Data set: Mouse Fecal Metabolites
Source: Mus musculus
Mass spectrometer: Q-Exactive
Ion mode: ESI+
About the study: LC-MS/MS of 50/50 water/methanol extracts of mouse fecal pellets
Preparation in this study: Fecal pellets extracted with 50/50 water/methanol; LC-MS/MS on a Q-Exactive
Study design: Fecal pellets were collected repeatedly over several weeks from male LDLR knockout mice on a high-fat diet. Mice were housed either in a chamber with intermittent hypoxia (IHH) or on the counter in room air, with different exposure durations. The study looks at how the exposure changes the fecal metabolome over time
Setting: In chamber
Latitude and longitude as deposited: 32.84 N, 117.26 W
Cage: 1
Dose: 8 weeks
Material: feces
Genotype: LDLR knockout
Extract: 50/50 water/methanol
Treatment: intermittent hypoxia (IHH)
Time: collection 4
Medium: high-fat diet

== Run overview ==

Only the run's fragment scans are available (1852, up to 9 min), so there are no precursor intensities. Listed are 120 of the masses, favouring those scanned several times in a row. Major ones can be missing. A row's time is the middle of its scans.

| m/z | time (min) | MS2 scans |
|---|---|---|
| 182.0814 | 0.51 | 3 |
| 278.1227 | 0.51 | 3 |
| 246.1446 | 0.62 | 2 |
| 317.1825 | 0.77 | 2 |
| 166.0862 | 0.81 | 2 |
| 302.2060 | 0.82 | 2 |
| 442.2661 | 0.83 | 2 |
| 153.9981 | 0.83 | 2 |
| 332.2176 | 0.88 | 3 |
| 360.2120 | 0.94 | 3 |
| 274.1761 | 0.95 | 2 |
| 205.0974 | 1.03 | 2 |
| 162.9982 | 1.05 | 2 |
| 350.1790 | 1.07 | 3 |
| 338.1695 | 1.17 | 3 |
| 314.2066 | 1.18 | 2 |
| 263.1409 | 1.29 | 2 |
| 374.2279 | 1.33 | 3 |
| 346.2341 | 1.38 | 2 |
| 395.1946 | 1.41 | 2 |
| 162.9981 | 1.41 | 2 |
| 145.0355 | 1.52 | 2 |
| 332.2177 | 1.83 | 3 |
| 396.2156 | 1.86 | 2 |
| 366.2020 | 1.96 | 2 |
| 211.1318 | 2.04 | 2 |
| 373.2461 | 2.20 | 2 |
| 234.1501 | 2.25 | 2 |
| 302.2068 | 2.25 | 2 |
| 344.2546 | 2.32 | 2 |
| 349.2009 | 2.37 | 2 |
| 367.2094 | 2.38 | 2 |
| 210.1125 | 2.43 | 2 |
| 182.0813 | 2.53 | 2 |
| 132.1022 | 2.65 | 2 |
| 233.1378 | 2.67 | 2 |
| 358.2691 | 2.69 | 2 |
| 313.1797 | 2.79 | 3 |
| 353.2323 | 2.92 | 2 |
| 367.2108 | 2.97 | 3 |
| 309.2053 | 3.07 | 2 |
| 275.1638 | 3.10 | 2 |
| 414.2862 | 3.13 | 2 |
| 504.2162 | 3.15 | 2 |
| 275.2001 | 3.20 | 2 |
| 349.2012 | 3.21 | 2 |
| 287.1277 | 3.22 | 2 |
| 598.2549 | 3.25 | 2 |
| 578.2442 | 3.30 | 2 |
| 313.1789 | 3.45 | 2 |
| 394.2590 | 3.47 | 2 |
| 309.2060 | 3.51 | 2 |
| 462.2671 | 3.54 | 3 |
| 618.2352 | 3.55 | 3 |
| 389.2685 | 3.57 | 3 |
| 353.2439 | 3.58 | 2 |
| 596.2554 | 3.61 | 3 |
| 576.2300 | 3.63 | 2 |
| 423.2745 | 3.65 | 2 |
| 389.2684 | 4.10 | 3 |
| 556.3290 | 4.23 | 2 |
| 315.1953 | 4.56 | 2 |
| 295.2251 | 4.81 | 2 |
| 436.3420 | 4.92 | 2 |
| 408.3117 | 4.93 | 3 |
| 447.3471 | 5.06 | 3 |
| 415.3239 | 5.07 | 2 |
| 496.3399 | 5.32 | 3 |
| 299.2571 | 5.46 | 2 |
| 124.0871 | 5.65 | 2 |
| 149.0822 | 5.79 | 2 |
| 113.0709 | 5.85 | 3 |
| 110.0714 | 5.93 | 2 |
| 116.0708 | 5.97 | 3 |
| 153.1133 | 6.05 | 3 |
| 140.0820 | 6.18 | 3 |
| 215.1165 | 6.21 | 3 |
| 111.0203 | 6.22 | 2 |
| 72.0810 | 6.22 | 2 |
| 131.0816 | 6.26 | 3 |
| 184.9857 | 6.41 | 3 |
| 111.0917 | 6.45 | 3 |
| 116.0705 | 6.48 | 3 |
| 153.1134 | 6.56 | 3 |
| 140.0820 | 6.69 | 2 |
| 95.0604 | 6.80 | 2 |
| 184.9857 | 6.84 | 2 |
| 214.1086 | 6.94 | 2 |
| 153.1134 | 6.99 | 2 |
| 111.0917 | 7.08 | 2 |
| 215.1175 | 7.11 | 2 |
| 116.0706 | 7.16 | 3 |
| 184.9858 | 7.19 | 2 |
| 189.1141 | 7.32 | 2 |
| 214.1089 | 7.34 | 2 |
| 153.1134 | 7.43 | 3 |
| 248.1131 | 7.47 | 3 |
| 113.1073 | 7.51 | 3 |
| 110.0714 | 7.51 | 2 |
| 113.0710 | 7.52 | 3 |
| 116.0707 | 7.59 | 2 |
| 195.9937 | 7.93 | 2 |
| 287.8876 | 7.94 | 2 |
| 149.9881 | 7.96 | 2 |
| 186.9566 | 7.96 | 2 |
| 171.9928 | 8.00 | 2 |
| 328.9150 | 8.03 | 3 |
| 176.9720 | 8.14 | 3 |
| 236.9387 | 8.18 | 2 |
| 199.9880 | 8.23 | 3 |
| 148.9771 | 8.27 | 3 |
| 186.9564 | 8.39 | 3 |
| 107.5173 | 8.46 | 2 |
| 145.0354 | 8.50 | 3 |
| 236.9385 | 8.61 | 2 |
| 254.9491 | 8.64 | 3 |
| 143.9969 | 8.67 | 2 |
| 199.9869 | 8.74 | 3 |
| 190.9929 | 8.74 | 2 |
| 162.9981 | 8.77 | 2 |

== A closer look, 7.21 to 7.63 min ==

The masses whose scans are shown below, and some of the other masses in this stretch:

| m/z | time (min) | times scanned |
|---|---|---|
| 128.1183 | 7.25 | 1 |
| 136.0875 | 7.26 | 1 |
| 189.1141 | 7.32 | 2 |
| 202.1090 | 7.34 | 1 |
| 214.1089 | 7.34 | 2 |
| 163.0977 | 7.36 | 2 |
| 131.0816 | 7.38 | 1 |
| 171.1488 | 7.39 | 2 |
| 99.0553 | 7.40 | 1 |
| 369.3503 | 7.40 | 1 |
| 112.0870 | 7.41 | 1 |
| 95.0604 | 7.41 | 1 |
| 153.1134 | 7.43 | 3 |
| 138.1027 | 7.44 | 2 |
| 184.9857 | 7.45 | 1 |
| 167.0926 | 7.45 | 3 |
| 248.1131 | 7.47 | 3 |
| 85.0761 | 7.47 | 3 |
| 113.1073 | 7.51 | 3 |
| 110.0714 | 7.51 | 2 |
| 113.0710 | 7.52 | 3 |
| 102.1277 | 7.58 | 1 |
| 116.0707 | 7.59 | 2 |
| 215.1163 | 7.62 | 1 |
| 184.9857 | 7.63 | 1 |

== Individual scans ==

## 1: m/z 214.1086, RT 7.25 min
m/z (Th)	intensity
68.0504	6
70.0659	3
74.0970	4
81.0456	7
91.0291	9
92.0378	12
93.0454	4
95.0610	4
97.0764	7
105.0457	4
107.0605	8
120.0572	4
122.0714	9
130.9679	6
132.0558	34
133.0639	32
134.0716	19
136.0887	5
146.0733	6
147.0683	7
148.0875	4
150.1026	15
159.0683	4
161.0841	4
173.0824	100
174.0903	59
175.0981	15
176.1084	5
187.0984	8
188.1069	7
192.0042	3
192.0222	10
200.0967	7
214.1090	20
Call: Ion formula C11H12N5+; adduct and structure open.
Peaks: 68.0504 = C4H6N+; 81.0456 = C4H5N2+; 91.0291 = C5H3N2+; 92.0378 = C5H4N2+•; 93.0454 = C5H5N2+; 95.0610 = C5H7N2+; 97.0764 = C5H9N2+; 105.0457 = C6H5N2+; 107.0605 = C6H7N2+; 122.0714 = C6H8N3+ (C5H4N2 lost); 132.0558 = C7H6N3+ (C4H6N2 lost); 133.0639 = C7H7N3+•; 134.0716 = C7H8N3+ (C4H4N2 lost); 173.0824 = C9H9N4+ (C2H3N lost); 174.0903 = C9H10N4+•; 175.0981 = C9H11N4+ (C2HN lost); 187.0984 = C10H11N4+ (HCN lost); 214.1090 = C11H12N5+ precursor

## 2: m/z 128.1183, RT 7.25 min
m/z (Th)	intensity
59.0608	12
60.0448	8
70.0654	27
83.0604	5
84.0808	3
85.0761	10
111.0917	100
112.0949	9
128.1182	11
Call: Ion formula C6H14N3+; adduct and structure open.
Structure candidates for C6H13N3 [M+H]+, most likely first: 2-(2-methyl-4,5-dihydroimidazol-1-yl)ethanamine, CC1=NCCN1CCN, p=10%; something else, p=90%
Peaks: 59.0608 = C2H7N2+ (C4H7N lost); 70.0654 = C4H8N+ (C2H6N2 lost); 83.0604 = C4H7N2+ (C2H7N lost); 85.0761 = C4H9N2+ (C2H5N lost); 111.0917 = C6H11N2+ (NH3 lost); 128.1182 = C6H14N3+ precursor

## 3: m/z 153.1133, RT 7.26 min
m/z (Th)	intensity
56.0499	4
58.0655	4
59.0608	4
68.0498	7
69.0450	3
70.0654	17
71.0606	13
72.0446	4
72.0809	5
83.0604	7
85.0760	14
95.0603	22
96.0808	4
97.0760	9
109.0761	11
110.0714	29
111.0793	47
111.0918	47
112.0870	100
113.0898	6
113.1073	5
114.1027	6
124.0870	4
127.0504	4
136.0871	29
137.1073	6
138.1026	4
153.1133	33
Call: Ion formula C7H13N4+; adduct and structure open.
Peaks: 58.0655 = C3H8N+ (C4H5N3 lost); 59.0608 = C2H7N2+ (C5H6N2 lost); 68.0498 = C4H6N+ (C3H7N3 lost); 70.0654 = C4H8N+ (C3H5N3 lost); 71.0606 = C3H7N2+ (C4H6N2 lost); 72.0809 = C4H10N+ (C3H3N3 lost); 83.0604 = C4H7N2+ (C3H6N2 lost); 85.0760 = C4H9N2+ (C3H4N2 lost); 95.0603 = C5H7N2+ (C2H6N2 lost); 97.0760 = C5H9N2+ (C2H4N2 lost); 109.0761 = C6H9N2+ (CH4N2 lost); 110.0714 = C5H8N3+ (C2H5N lost); 111.0918 = C6H11N2+ (CH2N2 lost); 112.0870 = C5H10N3+ (C2H3N lost); 113.1073 = C6H13N2+ (CN2 lost); 114.1027 = C5H12N3+ (C2HN lost); 124.0870 = C6H10N3+ (CH3N lost); 136.0871 = C7H10N3+ (NH3 lost); 153.1133 = C7H13N4+ precursor

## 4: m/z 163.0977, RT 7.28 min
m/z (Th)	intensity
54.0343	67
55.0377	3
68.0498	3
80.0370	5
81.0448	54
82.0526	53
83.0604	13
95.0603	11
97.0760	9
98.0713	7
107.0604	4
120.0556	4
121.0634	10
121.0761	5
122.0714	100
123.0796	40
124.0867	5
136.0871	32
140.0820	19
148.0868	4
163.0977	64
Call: Ion formula C8H11N4+; adduct and structure open.
Peaks: 54.0343 = C3H4N+; 81.0448 = C4H5N2+ (C4H6N2 lost); 83.0604 = C4H7N2+ (C4H4N2 lost); 95.0603 = C5H7N2+ (C3H4N2 lost); 97.0760 = C5H9N2+ (C3H2N2 lost); 98.0713 = C4H8N3+ (C4H3N lost); 121.0634 = C6H7N3+•; 121.0761 = C7H9N2+ (CH2N2 lost); 122.0714 = C6H8N3+ (C2H3N lost); 123.0796 = C6H9N3+•; 124.0867 = C6H10N3+ (C2HN lost); 136.0871 = C7H10N3+ (HCN lost); 163.0977 = C8H11N4+ precursor

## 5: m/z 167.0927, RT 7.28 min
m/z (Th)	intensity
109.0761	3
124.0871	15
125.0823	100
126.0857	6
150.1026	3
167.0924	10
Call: Ion C7H11N4O+, likely [M+H]+ of C7H10N4O; structure open. Likely class: Organonitrogen compounds.
Structure candidates for C7H10N4O [M+H]+, most likely first: CC(=O)Nc1nc(C)nc(C)n1 (in silico), p=6%; CC(=O)Nc1nnc(C)c(C)n1 (in silico), p=5%; N-[6-(methylamino)pyrimidin-4-yl]acetamide, CNc1cc(NC(C)=O)ncn1, p=4%; something else, p=85%
Peaks: 124.0871 = C6H10N3+ (HNCO lost); 125.0823 = C5H9N4+ (C2H2O lost); 167.0924 = C7H11N4O+ precursor

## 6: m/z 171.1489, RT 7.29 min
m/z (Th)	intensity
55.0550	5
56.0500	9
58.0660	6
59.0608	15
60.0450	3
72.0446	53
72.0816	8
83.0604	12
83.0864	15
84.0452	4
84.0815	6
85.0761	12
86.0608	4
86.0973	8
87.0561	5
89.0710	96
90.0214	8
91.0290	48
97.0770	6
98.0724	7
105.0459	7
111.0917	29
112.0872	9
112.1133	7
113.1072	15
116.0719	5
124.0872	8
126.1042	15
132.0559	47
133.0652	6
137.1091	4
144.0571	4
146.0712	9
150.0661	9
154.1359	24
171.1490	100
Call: Ion C9H19N2O+, likely [M+H]+ of C9H18N2O; structure open.
Structure candidates for C9H18N2O [M+H]+, most likely first: 3-Cyclohexyl-1,1-dimethylurea, CN(C)C(=O)NC1CCCCC1, p=15%; something else, p=85%
Peaks: 55.0550 = C4H7+; 56.0500 = C3H6N+; 58.0660 = C3H8N+; 59.0608 = C2H7N2+; 72.0446 = C3H6NO+ (C6H13N lost); 72.0816 = C4H10N+ (C5H9NO lost); 83.0604 = C4H7N2+ (C5H12O lost); 83.0864 = C6H11+ (C3H8N2O lost); 84.0452 = C4H6NO+ (C5H13N lost); 84.0815 = C5H10N+ (C4H9NO lost); 85.0761 = C4H9N2+ (C5H10O lost); 86.0608 = C4H8NO+ (C5H11N lost); 86.0973 = C5H12N+ (C4H7NO lost); 87.0561 = C3H7N2O+ (C6H12 lost); 89.0710 = C3H9N2O+ (C6H10 lost); 97.0770 = C5H9N2+ (C4H10O lost); 111.0917 = C6H11N2+ (C3H8O lost); 112.1133 = C7H14N+ (C2H5NO lost); 113.1072 = C6H13N2+ (C3H6O lost); 171.1490 = C9H19N2O+ precursor

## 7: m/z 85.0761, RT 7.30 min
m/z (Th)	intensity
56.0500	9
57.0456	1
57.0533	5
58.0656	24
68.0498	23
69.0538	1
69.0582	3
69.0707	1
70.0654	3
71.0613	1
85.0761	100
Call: Ion formula C4H9N2+; adduct and structure open.
Peaks: 56.0500 = C3H6N+ (CH3N lost); 57.0456 = C2H5N2+ (C2H4 lost); 58.0656 = C3H8N+ (HCN lost); 68.0498 = C4H6N+ (NH3 lost); 71.0613 = C3H7N2+ (CH2 lost); 85.0761 = C4H9N2+ precursor

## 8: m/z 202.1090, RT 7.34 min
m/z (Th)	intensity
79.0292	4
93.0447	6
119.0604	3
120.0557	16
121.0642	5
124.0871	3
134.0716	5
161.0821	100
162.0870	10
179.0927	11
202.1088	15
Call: Ion formula C10H12N5+; adduct and structure open.
Peaks: 79.0292 = C4H3N2+; 93.0447 = C5H5N2+; 120.0557 = C6H6N3+ (C4H6N2 lost); 134.0716 = C7H8N3+ (C3H4N2 lost); 161.0821 = C8H9N4+ (C2H3N lost); 202.1088 = C10H12N5+ precursor

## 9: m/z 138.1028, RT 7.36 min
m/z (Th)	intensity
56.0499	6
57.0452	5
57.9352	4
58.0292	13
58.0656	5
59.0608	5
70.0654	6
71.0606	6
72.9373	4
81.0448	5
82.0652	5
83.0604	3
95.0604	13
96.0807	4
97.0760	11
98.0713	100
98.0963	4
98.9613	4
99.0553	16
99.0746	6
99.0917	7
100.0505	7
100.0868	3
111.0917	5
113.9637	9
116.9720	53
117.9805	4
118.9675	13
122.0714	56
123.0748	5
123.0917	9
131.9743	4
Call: Ion formula C7H12N3+; adduct and structure open.
Peaks: 56.0499 = C3H6N+ (C4H6N2 lost); 57.0452 = C2H5N2+ (C5H7N lost); 58.0656 = C3H8N+ (C4H4N2 lost); 59.0608 = C2H7N2+ (C5H5N lost); 70.0654 = C4H8N+ (C3H4N2 lost); 71.0606 = C3H7N2+ (C4H5N lost); 81.0448 = C4H5N2+ (C3H7N lost); 82.0652 = C5H8N+ (C2H4N2 lost); 95.0604 = C5H7N2+ (C2H5N lost); 96.0807 = C6H10N+ (CH2N2 lost); 97.0760 = C5H9N2+ (C2H3N lost); 98.0713 = C4H8N3+ (C3H4 lost); 98.0963 = C6H12N+ (CN2 lost); 99.0917 = C5H11N2+ (C2HN lost); 111.0917 = C6H11N2+ (HCN lost); 122.0714 = C6H8N3+ (CH4 lost)

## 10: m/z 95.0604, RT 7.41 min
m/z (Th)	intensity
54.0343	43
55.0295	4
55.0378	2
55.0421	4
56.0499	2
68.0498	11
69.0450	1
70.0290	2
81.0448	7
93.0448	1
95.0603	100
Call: Ion formula C5H7N2+; adduct and structure open.
Peaks: 54.0343 = C3H4N+ (C2H3N lost); 55.0295 = C2H3N2+ (C3H4 lost); 56.0499 = C3H6N+ (C2HN lost); 68.0498 = C4H6N+ (HCN lost); 81.0448 = C4H5N2+ (CH2 lost); 95.0603 = C5H7N2+ precursor

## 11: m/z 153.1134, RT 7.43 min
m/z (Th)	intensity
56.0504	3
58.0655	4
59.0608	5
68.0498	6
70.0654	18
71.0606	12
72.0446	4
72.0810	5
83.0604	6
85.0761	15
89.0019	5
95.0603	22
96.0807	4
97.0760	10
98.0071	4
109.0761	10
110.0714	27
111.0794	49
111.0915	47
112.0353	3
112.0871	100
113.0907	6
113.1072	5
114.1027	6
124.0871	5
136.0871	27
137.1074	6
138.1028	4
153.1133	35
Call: Ion formula C7H13N4+; adduct and structure open.
Peaks: 58.0655 = C3H8N+ (C4H5N3 lost); 59.0608 = C2H7N2+ (C5H6N2 lost); 68.0498 = C4H6N+ (C3H7N3 lost); 70.0654 = C4H8N+ (C3H5N3 lost); 71.0606 = C3H7N2+ (C4H6N2 lost); 72.0810 = C4H10N+ (C3H3N3 lost); 83.0604 = C4H7N2+ (C3H6N2 lost); 85.0761 = C4H9N2+ (C3H4N2 lost); 95.0603 = C5H7N2+ (C2H6N2 lost); 96.0807 = C6H10N+ (CH3N3 lost); 97.0760 = C5H9N2+ (C2H4N2 lost); 109.0761 = C6H9N2+ (CH4N2 lost); 110.0714 = C5H8N3+ (C2H5N lost); 111.0915 = C6H11N2+ (CH2N2 lost); 112.0871 = C5H10N3+ (C2H3N lost); 113.1072 = C6H13N2+ (CN2 lost); 114.1027 = C5H12N3+ (C2HN lost); 124.0871 = C6H10N3+ (CH3N lost); 136.0871 = C7H10N3+ (NH3 lost); 153.1133 = C7H13N4+ precursor

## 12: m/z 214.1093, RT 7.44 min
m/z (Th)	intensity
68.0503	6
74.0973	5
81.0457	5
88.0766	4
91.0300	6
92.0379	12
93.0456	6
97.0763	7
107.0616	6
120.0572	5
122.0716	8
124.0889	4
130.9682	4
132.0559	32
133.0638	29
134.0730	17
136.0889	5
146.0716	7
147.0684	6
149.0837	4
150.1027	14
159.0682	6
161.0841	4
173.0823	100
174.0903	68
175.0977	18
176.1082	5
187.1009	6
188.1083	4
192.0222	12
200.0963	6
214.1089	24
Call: Ion formula C11H12N5+; adduct and structure open.
Peaks: 68.0503 = C4H6N+; 81.0457 = C4H5N2+; 91.0300 = C5H3N2+; 92.0379 = C5H4N2+•; 93.0456 = C5H5N2+; 97.0763 = C5H9N2+; 122.0716 = C6H8N3+ (C5H4N2 lost); 132.0559 = C7H6N3+ (C4H6N2 lost); 133.0638 = C7H7N3+•; 146.0716 = C8H8N3+ (C3H4N2 lost); 173.0823 = C9H9N4+ (C2H3N lost); 174.0903 = C9H10N4+•; 175.0977 = C9H11N4+ (C2HN lost); 214.1089 = C11H12N5+ precursor

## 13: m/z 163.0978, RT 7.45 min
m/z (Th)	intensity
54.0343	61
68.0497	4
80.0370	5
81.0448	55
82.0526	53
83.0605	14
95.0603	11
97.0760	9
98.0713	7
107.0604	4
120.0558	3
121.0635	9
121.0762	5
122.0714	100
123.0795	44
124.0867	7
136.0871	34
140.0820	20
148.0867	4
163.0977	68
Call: Ion formula C8H11N4+; adduct and structure open.
Peaks: 54.0343 = C3H4N+; 81.0448 = C4H5N2+ (C4H6N2 lost); 83.0605 = C4H7N2+ (C4H4N2 lost); 95.0603 = C5H7N2+ (C3H4N2 lost); 97.0760 = C5H9N2+ (C3H2N2 lost); 98.0713 = C4H8N3+ (C4H3N lost); 107.0604 = C6H7N2+ (C2H4N2 lost); 121.0762 = C7H9N2+ (CH2N2 lost); 122.0714 = C6H8N3+ (C2H3N lost); 123.0795 = C6H9N3+•; 124.0867 = C6H10N3+ (C2HN lost); 136.0871 = C7H10N3+ (HCN lost); 163.0977 = C8H11N4+ precursor

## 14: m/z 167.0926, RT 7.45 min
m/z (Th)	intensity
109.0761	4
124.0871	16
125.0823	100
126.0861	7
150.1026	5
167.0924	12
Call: Ion C7H11N4O+, likely [M+H]+ of C7H10N4O; structure open. Likely class: Organonitrogen compounds.
Structure candidates for C7H10N4O [M+H]+, most likely first: CC(=O)Nc1nc(C)nc(C)n1 (in silico), p=6%; CC(=O)Nc1nnc(C)c(C)n1 (in silico), p=5%; N-[6-(methylamino)pyrimidin-4-yl]acetamide, CNc1cc(NC(C)=O)ncn1, p=4%; something else, p=85%
Peaks: 124.0871 = C6H10N3+ (HNCO lost); 125.0823 = C5H9N4+ (C2H2O lost); 167.0924 = C7H11N4O+ precursor

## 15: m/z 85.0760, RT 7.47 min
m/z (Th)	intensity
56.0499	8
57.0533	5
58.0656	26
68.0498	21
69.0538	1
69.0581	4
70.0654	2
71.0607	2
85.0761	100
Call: Ion formula C4H9N2+; adduct and structure open.
Peaks: 56.0499 = C3H6N+ (CH3N lost); 58.0656 = C3H8N+ (HCN lost); 68.0498 = C4H6N+ (NH3 lost); 71.0607 = C3H7N2+ (CH2 lost); 85.0761 = C4H9N2+ precursor

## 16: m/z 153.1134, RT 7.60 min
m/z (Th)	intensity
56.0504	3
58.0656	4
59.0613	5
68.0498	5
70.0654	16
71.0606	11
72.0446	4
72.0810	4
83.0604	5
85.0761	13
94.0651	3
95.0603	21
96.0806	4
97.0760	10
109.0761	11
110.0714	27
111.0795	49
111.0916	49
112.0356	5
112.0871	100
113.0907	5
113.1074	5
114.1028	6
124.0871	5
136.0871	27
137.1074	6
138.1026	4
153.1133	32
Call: Ion formula C7H13N4+; adduct and structure open.
Peaks: 59.0613 = C2H7N2+ (C5H6N2 lost); 68.0498 = C4H6N+ (C3H7N3 lost); 70.0654 = C4H8N+ (C3H5N3 lost); 71.0606 = C3H7N2+ (C4H6N2 lost); 83.0604 = C4H7N2+ (C3H6N2 lost); 85.0761 = C4H9N2+ (C3H4N2 lost); 95.0603 = C5H7N2+ (C2H6N2 lost); 97.0760 = C5H9N2+ (C2H4N2 lost); 109.0761 = C6H9N2+ (CH4N2 lost); 110.0714 = C5H8N3+ (C2H5N lost); 111.0916 = C6H11N2+ (CH2N2 lost); 112.0871 = C5H10N3+ (C2H3N lost); 113.1074 = C6H13N2+ (CN2 lost); 114.1028 = C5H12N3+ (C2HN lost); 124.0871 = C6H10N3+ (CH3N lost); 136.0871 = C7H10N3+ (NH3 lost); 153.1133 = C7H13N4+ precursor

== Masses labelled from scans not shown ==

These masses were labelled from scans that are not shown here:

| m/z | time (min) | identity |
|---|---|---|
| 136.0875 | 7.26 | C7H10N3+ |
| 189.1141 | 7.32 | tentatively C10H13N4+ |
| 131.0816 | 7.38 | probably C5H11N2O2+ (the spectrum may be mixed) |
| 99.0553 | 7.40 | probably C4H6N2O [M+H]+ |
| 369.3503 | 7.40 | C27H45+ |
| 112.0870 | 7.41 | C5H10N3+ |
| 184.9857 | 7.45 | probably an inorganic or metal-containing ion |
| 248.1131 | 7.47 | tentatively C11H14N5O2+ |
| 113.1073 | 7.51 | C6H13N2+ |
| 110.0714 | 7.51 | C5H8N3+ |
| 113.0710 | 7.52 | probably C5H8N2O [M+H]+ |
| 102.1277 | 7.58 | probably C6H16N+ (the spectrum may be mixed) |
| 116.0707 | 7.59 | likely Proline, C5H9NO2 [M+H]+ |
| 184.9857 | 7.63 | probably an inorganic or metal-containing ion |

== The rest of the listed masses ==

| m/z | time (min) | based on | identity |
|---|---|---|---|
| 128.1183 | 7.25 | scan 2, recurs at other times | C6H14N3+ (perhaps background, or a peak's tail) |
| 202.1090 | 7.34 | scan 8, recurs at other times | C10H12N5+ (perhaps background, or a peak's tail) |
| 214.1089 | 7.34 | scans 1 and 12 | C11H12N5+ |
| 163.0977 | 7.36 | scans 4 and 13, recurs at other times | C8H11N4+ (perhaps background, or a peak's tail) |
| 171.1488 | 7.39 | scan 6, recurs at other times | probably C9H18N2O [M+H]+ (perhaps background, or a peak's tail) |
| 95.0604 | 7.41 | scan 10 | C5H7N2+ |
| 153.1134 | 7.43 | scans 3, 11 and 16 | C7H13N4+ |
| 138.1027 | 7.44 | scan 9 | C7H12N3+ |
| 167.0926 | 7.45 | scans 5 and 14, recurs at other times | probably C7H10N4O [M+H]+ (perhaps background, or a peak's tail) |
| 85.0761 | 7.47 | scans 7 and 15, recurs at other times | C4H9N2+ (perhaps background, or a peak's tail) |
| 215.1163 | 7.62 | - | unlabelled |